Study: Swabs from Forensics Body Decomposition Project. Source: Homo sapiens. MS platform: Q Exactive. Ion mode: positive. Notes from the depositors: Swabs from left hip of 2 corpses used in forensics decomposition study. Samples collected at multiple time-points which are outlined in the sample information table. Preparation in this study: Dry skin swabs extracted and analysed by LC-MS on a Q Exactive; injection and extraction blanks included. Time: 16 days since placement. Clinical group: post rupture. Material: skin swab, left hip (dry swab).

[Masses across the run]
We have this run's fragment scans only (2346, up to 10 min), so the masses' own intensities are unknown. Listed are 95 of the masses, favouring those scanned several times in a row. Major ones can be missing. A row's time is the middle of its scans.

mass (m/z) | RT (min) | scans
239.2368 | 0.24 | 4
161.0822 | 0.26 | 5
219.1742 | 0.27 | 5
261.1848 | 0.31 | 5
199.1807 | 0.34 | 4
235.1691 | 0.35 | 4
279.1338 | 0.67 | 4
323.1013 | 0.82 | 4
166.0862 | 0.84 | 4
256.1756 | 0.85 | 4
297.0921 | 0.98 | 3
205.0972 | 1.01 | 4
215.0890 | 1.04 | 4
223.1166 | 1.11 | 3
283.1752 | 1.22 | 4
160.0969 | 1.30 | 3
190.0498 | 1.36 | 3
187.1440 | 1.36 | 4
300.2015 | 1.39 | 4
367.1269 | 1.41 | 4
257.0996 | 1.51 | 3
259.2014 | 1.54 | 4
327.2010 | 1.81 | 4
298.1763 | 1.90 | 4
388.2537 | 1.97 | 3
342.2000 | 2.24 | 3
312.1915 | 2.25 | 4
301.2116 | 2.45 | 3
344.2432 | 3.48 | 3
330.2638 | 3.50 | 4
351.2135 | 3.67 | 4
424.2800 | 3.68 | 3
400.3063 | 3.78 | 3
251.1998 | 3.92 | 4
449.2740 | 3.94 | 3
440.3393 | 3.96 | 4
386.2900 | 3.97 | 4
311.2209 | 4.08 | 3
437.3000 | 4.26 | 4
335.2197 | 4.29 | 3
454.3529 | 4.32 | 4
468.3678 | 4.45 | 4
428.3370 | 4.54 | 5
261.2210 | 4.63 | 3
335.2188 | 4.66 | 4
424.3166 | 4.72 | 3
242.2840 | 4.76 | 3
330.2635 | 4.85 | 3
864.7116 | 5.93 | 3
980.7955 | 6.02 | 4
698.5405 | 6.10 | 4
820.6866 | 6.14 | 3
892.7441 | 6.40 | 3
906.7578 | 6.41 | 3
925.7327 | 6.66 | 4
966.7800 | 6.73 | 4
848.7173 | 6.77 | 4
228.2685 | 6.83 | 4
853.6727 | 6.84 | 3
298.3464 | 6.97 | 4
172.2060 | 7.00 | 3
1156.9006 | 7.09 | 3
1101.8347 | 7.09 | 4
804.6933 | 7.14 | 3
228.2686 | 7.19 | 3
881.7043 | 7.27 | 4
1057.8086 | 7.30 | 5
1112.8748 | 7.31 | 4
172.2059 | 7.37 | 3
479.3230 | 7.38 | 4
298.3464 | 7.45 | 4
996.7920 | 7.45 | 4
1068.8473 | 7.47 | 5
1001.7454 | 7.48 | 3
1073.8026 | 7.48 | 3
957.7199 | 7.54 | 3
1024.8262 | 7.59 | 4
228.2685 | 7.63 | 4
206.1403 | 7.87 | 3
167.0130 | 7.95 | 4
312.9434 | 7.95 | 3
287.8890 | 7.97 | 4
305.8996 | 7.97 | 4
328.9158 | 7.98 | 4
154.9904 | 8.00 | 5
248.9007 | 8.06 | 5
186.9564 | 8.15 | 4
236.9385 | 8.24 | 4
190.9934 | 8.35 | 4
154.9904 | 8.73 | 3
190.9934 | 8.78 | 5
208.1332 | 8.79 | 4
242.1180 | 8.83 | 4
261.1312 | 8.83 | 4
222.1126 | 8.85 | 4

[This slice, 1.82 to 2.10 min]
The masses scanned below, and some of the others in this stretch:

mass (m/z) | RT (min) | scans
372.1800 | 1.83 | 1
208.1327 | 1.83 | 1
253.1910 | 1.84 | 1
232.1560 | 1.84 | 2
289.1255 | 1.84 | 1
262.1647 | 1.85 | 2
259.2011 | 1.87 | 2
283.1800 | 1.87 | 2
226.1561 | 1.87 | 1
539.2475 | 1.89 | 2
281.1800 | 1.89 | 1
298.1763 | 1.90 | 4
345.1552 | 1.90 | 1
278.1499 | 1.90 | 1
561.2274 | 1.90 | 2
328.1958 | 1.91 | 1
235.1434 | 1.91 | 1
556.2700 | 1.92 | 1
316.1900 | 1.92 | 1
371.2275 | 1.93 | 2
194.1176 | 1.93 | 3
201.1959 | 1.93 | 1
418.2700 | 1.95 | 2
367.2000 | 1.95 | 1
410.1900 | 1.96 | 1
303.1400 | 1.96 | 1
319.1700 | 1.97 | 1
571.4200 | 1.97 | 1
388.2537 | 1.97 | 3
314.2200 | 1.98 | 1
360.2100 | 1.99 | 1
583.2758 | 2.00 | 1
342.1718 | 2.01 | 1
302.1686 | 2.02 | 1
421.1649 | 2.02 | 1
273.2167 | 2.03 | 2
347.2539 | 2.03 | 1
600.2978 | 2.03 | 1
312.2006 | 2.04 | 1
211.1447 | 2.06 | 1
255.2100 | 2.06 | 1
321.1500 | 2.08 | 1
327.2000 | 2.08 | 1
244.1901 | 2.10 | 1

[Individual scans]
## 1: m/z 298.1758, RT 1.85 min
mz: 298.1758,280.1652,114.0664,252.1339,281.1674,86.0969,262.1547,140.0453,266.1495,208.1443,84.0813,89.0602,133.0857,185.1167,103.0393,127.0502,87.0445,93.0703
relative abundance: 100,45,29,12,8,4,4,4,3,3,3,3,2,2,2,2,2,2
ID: Ion C14H24N3O4+; neutral C14H23N3O4, RDBE 5; structure open.
Peaks:
  84.0813 = C5H10N+
  86.0969 = C5H12N+
  87.0445 = C4H7O2+
  93.0703 = C7H9+
  103.0393 = C4H7O3+
  114.0664 = C4H8N3O+
  127.0502 = C5H7N2O2+
  140.0453 = C5H6N3O2+
  185.1167 = C10H17O3+
  208.1443 = C11H18N3O+ (C3H6O3 lost)
  252.1339 = C12H18N3O3+ (C2H6O lost)
  262.1547 = C14H20N3O2+ (2 H2O lost)
  266.1495 = C13H20N3O3+ (CH4O lost)
  280.1652 = C14H22N3O3+ (H2O lost)
  298.1758 = precursor

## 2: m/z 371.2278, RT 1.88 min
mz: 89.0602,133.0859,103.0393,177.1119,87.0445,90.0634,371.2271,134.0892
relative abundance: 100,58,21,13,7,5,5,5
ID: The ion is C16H35O9+. (p = 0.99). Class: Organooxygen compounds. May be an in-source fragment.
Peaks:
  87.0445 = C4H7O2+
  89.0602 = C4H9O2+
  103.0393 = C4H7O3+
  133.0859 = C6H13O3+
  177.1119 = C8H17O4+
  371.2271 = precursor

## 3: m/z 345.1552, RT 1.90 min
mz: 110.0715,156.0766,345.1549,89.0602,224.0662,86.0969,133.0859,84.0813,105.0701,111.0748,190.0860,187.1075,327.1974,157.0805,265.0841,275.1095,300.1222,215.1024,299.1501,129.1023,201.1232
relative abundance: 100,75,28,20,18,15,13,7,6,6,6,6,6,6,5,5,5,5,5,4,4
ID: The ion is C17H21N4O4+. (p = 1.00). Class: Carboxylic acids and derivatives.
Peaks:
  84.0813 = C5H10N+
  86.0969 = C5H12N+
  105.0701 = C8H9+
  110.0715 = C5H8N3+
  129.1023 = C6H13N2O+
  156.0766 = C6H10N3O2+
  187.1075 = C8H15N2O3+
  190.0860 = C11H12NO2+
  201.1232 = C9H17N2O3+
  215.1024 = C9H15N2O4+
  224.0662 = C9H10N3O4+
  299.1501 = C16H19N4O2+ (CH2O2 lost)
  345.1549 = precursor

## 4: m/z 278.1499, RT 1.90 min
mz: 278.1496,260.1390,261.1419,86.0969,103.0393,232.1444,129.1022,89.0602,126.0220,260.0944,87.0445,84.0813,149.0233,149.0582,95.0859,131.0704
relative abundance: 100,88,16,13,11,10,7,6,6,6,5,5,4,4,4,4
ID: Best ion formula, uncertain: C14H20N3O3+. (p = 0.53).
Peaks:
  84.0813 = C5H10N+
  86.0969 = C5H12N+
  87.0445 = C4H7O2+
  95.0859 = C7H11+
  103.0393 = C4H7O3+
  129.1022 = C6H13N2O+
  131.0704 = C6H11O3+
  149.0233 = C8H5O3+
  232.1444 = C13H18N3O+ (CH2O2 lost)
  260.1390 = C14H18N3O2+ (H2O lost)
  278.1496 = precursor

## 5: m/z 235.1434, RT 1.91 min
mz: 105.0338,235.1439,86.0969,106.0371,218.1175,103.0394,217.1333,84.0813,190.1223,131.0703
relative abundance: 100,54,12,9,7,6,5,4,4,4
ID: The ion is C13H19N2O2+. (p = 0.99).
Peaks:
  84.0813 = C5H10N+
  86.0969 = C5H12N+
  105.0338 = C7H5O+
  190.1223 = C12H16NO+ (CH3NO lost)
  217.1333 = C13H17N2O+ (H2O lost)
  218.1175 = C13H16NO2+ (NH3 lost)
  235.1439 = precursor

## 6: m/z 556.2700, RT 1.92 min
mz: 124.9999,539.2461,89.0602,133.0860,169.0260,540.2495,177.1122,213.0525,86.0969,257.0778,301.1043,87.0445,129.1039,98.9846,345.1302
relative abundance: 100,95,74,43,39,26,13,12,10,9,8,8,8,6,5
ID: Ion C20H47NO14P+, likely [M+NH4]+ of C20H43O14P; structure open. (p = 0.92). Class: Organic phosphoric acids and derivatives.
Peaks:
  87.0445 = C4H7O2+
  89.0602 = C4H9O2+
  98.9846 = H4O4P+
  124.9999 = C2H6O4P+
  133.0860 = C6H13O3+
  169.0260 = C4H10O5P+
  177.1122 = C8H17O4+
  213.0525 = C6H14O6P+
  257.0778 = C8H18O7P+
  301.1043 = C10H22O8P+
  539.2461 = C20H44O14P+ (NH3 lost)
Candidates for C20H43O14P [M+NH4]+, with the chance of each:
  0.14 O=P(O)(O)OCCOCCOCCOCCOCCOCCOCCOCCOCCOCCO (in silico)
  0.05 O=P(O)(OCCOCCOCCOCCOCCO)OCCOCCOCCOCCOCCO (in silico)
  0.81 other

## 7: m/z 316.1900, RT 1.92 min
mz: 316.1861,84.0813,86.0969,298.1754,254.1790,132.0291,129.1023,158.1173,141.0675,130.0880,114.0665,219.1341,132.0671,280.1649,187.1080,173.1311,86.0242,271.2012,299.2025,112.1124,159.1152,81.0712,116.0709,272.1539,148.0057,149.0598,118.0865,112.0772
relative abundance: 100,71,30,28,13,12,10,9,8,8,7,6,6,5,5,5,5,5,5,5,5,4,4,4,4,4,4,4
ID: By mass alone: 118.0865 C5H12NO2+, 116.0709 C5H10NO2+, 112.1124 C7H14N+, 86.0969 C5H12N+, 86.0242 C3H4NO2+, 84.0813 C5H10N+. Possible markers: 86.0969 (leucine or isoleucine immonium), 84.0813 (lysine or pipecolate immonium). Formula: undetermined. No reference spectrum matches.

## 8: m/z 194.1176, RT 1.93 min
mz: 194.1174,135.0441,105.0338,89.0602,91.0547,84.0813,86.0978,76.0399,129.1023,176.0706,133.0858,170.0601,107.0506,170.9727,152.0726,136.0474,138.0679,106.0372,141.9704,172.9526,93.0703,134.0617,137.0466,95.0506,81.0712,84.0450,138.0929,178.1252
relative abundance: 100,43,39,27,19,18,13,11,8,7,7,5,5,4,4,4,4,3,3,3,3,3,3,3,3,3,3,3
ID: Ion C11H16NO2+, likely [M+H]+ of C11H15NO2; structure open. (p = 0.71).
Peaks:
  76.0399 = C2H6NO2+
  84.0450 = C4H6NO+
  84.0813 = C5H10N+
  91.0547 = C7H7+
  93.0703 = C7H9+
  105.0338 = C7H5O+ (C4H11NO lost)
  135.0441 = C8H7O2+ (C3H9N lost)
  194.1174 = precursor

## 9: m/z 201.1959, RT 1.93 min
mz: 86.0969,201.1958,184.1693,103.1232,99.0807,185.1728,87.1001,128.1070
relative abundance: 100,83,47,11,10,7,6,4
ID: C11H24N2O, [M+H]+, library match (level 2). SMILES CCCCCC(=O)NCCCCCN Isomers are not excluded.
Peaks:
  86.0969 = C5H12N+ (piece *CCCCCN)
  99.0807 = C6H11O+ (piece *C(=O)CCCCC)
  103.1232 = C5H15N2+ (piece *NCCCCCN)
  128.1070 = C7H14NO+ (piece *CNC(=O)CCCCC)
  184.1693 = C11H22NO+ (NH3 lost)
  201.1958 = precursor

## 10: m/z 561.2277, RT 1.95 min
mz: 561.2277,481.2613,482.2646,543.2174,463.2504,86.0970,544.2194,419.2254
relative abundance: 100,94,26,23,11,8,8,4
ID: Appears at about the same time as scan 6, and the two masses fit one molecule, C20H43O14P, as [M+NH4]+ there and [M+Na]+ here. That would make the ion C20H43NaO14P+.
Peaks:
  419.2254 = C18H36NaO9+
  463.2504 = C20H40NaO10+ (H3PO4 lost)
  481.2613 = C20H42NaO11+ (HPO3 lost)
  543.2174 = C20H41NaO13P+ (H2O lost)
  561.2277 = precursor

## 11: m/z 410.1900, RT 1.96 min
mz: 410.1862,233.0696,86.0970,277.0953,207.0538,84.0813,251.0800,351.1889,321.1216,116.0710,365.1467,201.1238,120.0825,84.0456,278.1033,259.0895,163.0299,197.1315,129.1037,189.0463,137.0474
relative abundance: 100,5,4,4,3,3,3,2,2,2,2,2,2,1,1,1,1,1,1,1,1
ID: By mass alone: 116.0710 C5H10NO2+, 86.0970 C5H12N+, 84.0813 C5H10N+. Possible markers: 86.0970 (leucine or isoleucine immonium), 84.0813 (lysine or pipecolate immonium). Formula: undetermined. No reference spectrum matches.

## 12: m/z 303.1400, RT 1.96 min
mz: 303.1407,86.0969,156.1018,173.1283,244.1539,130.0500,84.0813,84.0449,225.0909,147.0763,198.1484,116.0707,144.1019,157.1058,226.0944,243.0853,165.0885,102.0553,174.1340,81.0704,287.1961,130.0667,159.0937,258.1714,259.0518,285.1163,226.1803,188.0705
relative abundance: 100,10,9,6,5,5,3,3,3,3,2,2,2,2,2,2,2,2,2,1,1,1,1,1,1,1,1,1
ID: By mass alone: 102.0553 C4H8NO2+, 86.0969 C5H12N+, 84.0813 C5H10N+, 84.0449 C4H6NO+, 81.0704 C6H9+. Possible markers: 86.0969 (leucine or isoleucine immonium), 84.0813 (lysine or pipecolate immonium), 84.0449 (glutamate or glutamine fragment). Formula: undetermined. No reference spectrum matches.

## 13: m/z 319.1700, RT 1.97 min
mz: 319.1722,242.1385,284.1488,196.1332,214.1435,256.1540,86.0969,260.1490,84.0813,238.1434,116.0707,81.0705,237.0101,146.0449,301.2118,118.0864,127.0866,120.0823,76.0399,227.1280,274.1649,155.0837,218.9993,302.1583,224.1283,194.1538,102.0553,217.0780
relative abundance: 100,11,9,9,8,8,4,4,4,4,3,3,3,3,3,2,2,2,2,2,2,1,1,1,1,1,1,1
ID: By mass alone: 118.0864 C5H12NO2+, 116.0707 C5H10NO2+, 102.0553 C4H8NO2+, 86.0969 C5H12N+, 84.0813 C5H10N+, 81.0705 C6H9+, 76.0399 C2H6NO2+. Possible markers: 86.0969 (leucine or isoleucine immonium), 84.0813 (lysine or pipecolate immonium). Formula: undetermined. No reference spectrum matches.

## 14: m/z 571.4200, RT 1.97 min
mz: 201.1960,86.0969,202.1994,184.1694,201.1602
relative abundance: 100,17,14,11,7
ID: By mass alone: 86.0969 C5H12N+. Possible markers: 86.0969 (leucine or isoleucine immonium). Candidate ion formulas, none certain: C33H55N4O4+, score 0.13. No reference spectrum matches.

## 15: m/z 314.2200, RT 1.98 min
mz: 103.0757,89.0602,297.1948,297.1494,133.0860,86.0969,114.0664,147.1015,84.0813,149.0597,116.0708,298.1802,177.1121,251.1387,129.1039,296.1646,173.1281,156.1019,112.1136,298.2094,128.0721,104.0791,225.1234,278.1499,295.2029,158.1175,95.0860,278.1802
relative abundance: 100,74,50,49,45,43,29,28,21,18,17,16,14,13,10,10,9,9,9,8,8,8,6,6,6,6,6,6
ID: Mass differences fit NH3 to 297.1948. By mass alone: 103.0757 C5H11O2+, 95.0860 C7H11+, 89.0602 C4H9O2+, 86.0969 C5H12N+, 84.0813 C5H10N+. Possible markers: 89.0602 (polyethylene glycol unit), 86.0969 (leucine or isoleucine immonium), 84.0813 (lysine or pipecolate immonium). Formula: undetermined. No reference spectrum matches.

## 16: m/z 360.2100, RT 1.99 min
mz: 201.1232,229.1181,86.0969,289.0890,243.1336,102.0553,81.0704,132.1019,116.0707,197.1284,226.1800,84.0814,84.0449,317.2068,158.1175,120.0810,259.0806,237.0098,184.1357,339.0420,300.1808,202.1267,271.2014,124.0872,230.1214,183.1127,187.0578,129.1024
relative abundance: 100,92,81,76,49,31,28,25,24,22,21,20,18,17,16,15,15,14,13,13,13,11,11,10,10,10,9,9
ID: By mass alone: 120.0810 C8H10N+, 116.0707 C5H10NO2+, 102.0553 C4H8NO2+, 86.0969 C5H12N+, 84.0814 C5H10N+, 84.0449 C4H6NO+, 81.0704 C6H9+. Possible markers: 120.0810 (phenylalanine immonium), 86.0969 (leucine or isoleucine immonium), 84.0814 (lysine or pipecolate immonium). Formula: undetermined. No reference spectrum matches.

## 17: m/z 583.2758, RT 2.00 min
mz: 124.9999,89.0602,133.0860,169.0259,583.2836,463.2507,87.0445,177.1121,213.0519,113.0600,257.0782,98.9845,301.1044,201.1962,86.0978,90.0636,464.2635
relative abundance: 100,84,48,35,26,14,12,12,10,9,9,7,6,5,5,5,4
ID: By mass alone: 113.0600 C6H9O2+, 89.0602 C4H9O2+, 87.0445 C4H7O2+. Possible markers: 89.0602 (polyethylene glycol unit). Formula: undetermined. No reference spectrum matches.

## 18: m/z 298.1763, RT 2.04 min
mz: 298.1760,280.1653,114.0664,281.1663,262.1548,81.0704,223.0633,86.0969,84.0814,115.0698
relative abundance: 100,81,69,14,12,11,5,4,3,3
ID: Candidate ion formulas, none certain: C14H24N3O4+, score 0.85. The first would be C14H23N3O4 as [M+H]+. Under C14H24N3O4+: assigned product ions: 280.1653 C14H22N3O3+, 262.1548 C14H20N3O2+, 114.0664 C4H8N3O+, 86.0969 C5H12N+, 84.0814 C5H10N+, 81.0704 C6H9+. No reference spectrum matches.

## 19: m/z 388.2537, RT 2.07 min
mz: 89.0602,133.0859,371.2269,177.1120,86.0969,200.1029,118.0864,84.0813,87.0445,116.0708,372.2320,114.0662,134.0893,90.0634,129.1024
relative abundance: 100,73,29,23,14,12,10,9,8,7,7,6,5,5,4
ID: Likely Octaethylene glycol, OCCOCCOCCOCCOCCOCCOCCOCCO (C16H34O9, [M+NH4]+). (p = 0.87). Class: Organooxygen compounds.
Peaks:
  87.0445 = C4H7O2+
  89.0602 = C4H9O2+ (piece *CCOCCO)
  133.0859 = C6H13O3+ (piece *CCOCCOCCO)
  177.1120 = C8H17O4+ (piece *CCOCCOCCOCCO)
  371.2269 = C16H35O9+ (NH3 lost)
Candidates for C16H34O9 [M+NH4]+, with the chance of each:
  0.87 Octaethylene glycol, OCCOCCOCCOCCOCCOCCOCCOCCO
  0.13 other

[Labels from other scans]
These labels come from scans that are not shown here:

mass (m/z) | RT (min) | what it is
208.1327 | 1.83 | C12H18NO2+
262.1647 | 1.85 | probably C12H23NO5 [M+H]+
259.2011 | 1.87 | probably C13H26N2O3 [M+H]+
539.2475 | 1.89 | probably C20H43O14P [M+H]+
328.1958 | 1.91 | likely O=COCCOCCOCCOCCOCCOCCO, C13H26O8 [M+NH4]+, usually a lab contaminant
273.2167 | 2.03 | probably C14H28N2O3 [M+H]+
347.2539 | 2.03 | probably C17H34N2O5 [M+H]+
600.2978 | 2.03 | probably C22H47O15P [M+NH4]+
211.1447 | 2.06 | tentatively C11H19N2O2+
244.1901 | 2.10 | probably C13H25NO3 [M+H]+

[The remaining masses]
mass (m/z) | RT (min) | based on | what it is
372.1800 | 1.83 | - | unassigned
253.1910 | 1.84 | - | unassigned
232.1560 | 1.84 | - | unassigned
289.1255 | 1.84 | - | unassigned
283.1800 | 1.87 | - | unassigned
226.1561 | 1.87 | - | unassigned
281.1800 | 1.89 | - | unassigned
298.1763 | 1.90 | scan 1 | C14H24N3O4+
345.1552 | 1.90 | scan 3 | C17H21N4O4+
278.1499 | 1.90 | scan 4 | tentatively C14H20N3O3+
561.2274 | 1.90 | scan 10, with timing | probably [M+Na]+ of the molecule that gives 556.2700 (C20H43O14P)
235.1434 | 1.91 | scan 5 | C13H19N2O2+
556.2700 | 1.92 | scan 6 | probably C20H43O14P [M+NH4]+
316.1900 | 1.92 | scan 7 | unassigned
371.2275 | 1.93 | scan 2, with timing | probably [M+H]+ of the molecule that gives 388.2537 (likely Octaethylene glycol), usually a lab contaminant
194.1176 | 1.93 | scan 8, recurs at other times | probably C11H15NO2 [M+H]+ (perhaps background, or a peak's tail)
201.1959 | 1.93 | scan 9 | putatively CCCCCC(=O)NCCCCCN, C11H24N2O [M+H]+
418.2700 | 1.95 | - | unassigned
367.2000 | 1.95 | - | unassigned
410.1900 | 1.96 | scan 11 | unassigned
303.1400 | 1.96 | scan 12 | unassigned
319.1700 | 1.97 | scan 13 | unassigned
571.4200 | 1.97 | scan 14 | unassigned
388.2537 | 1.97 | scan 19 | likely Octaethylene glycol, C16H34O9 [M+NH4]+, usually a lab contaminant
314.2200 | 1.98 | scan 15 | unassigned
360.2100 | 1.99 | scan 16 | unassigned
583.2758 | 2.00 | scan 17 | unassigned
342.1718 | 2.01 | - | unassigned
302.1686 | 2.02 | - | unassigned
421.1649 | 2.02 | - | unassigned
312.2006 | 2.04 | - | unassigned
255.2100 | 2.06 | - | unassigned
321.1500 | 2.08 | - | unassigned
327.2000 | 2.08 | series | likely a PEG-type polymer or detergent, one of a series with steps of C2H4O

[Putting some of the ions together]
- At 1.92 min, 2 masses probably come from one molecule, C20H43O14P: 556.2700 [M+NH4]+ and 561.2274 [M+Na]+.
- At 1.97 min, 2 masses probably come from one molecule, likely Octaethylene glycol (C16H34O9), usually a lab contaminant: 388.2537 [M+NH4]+ and 371.2275 [M+H]+.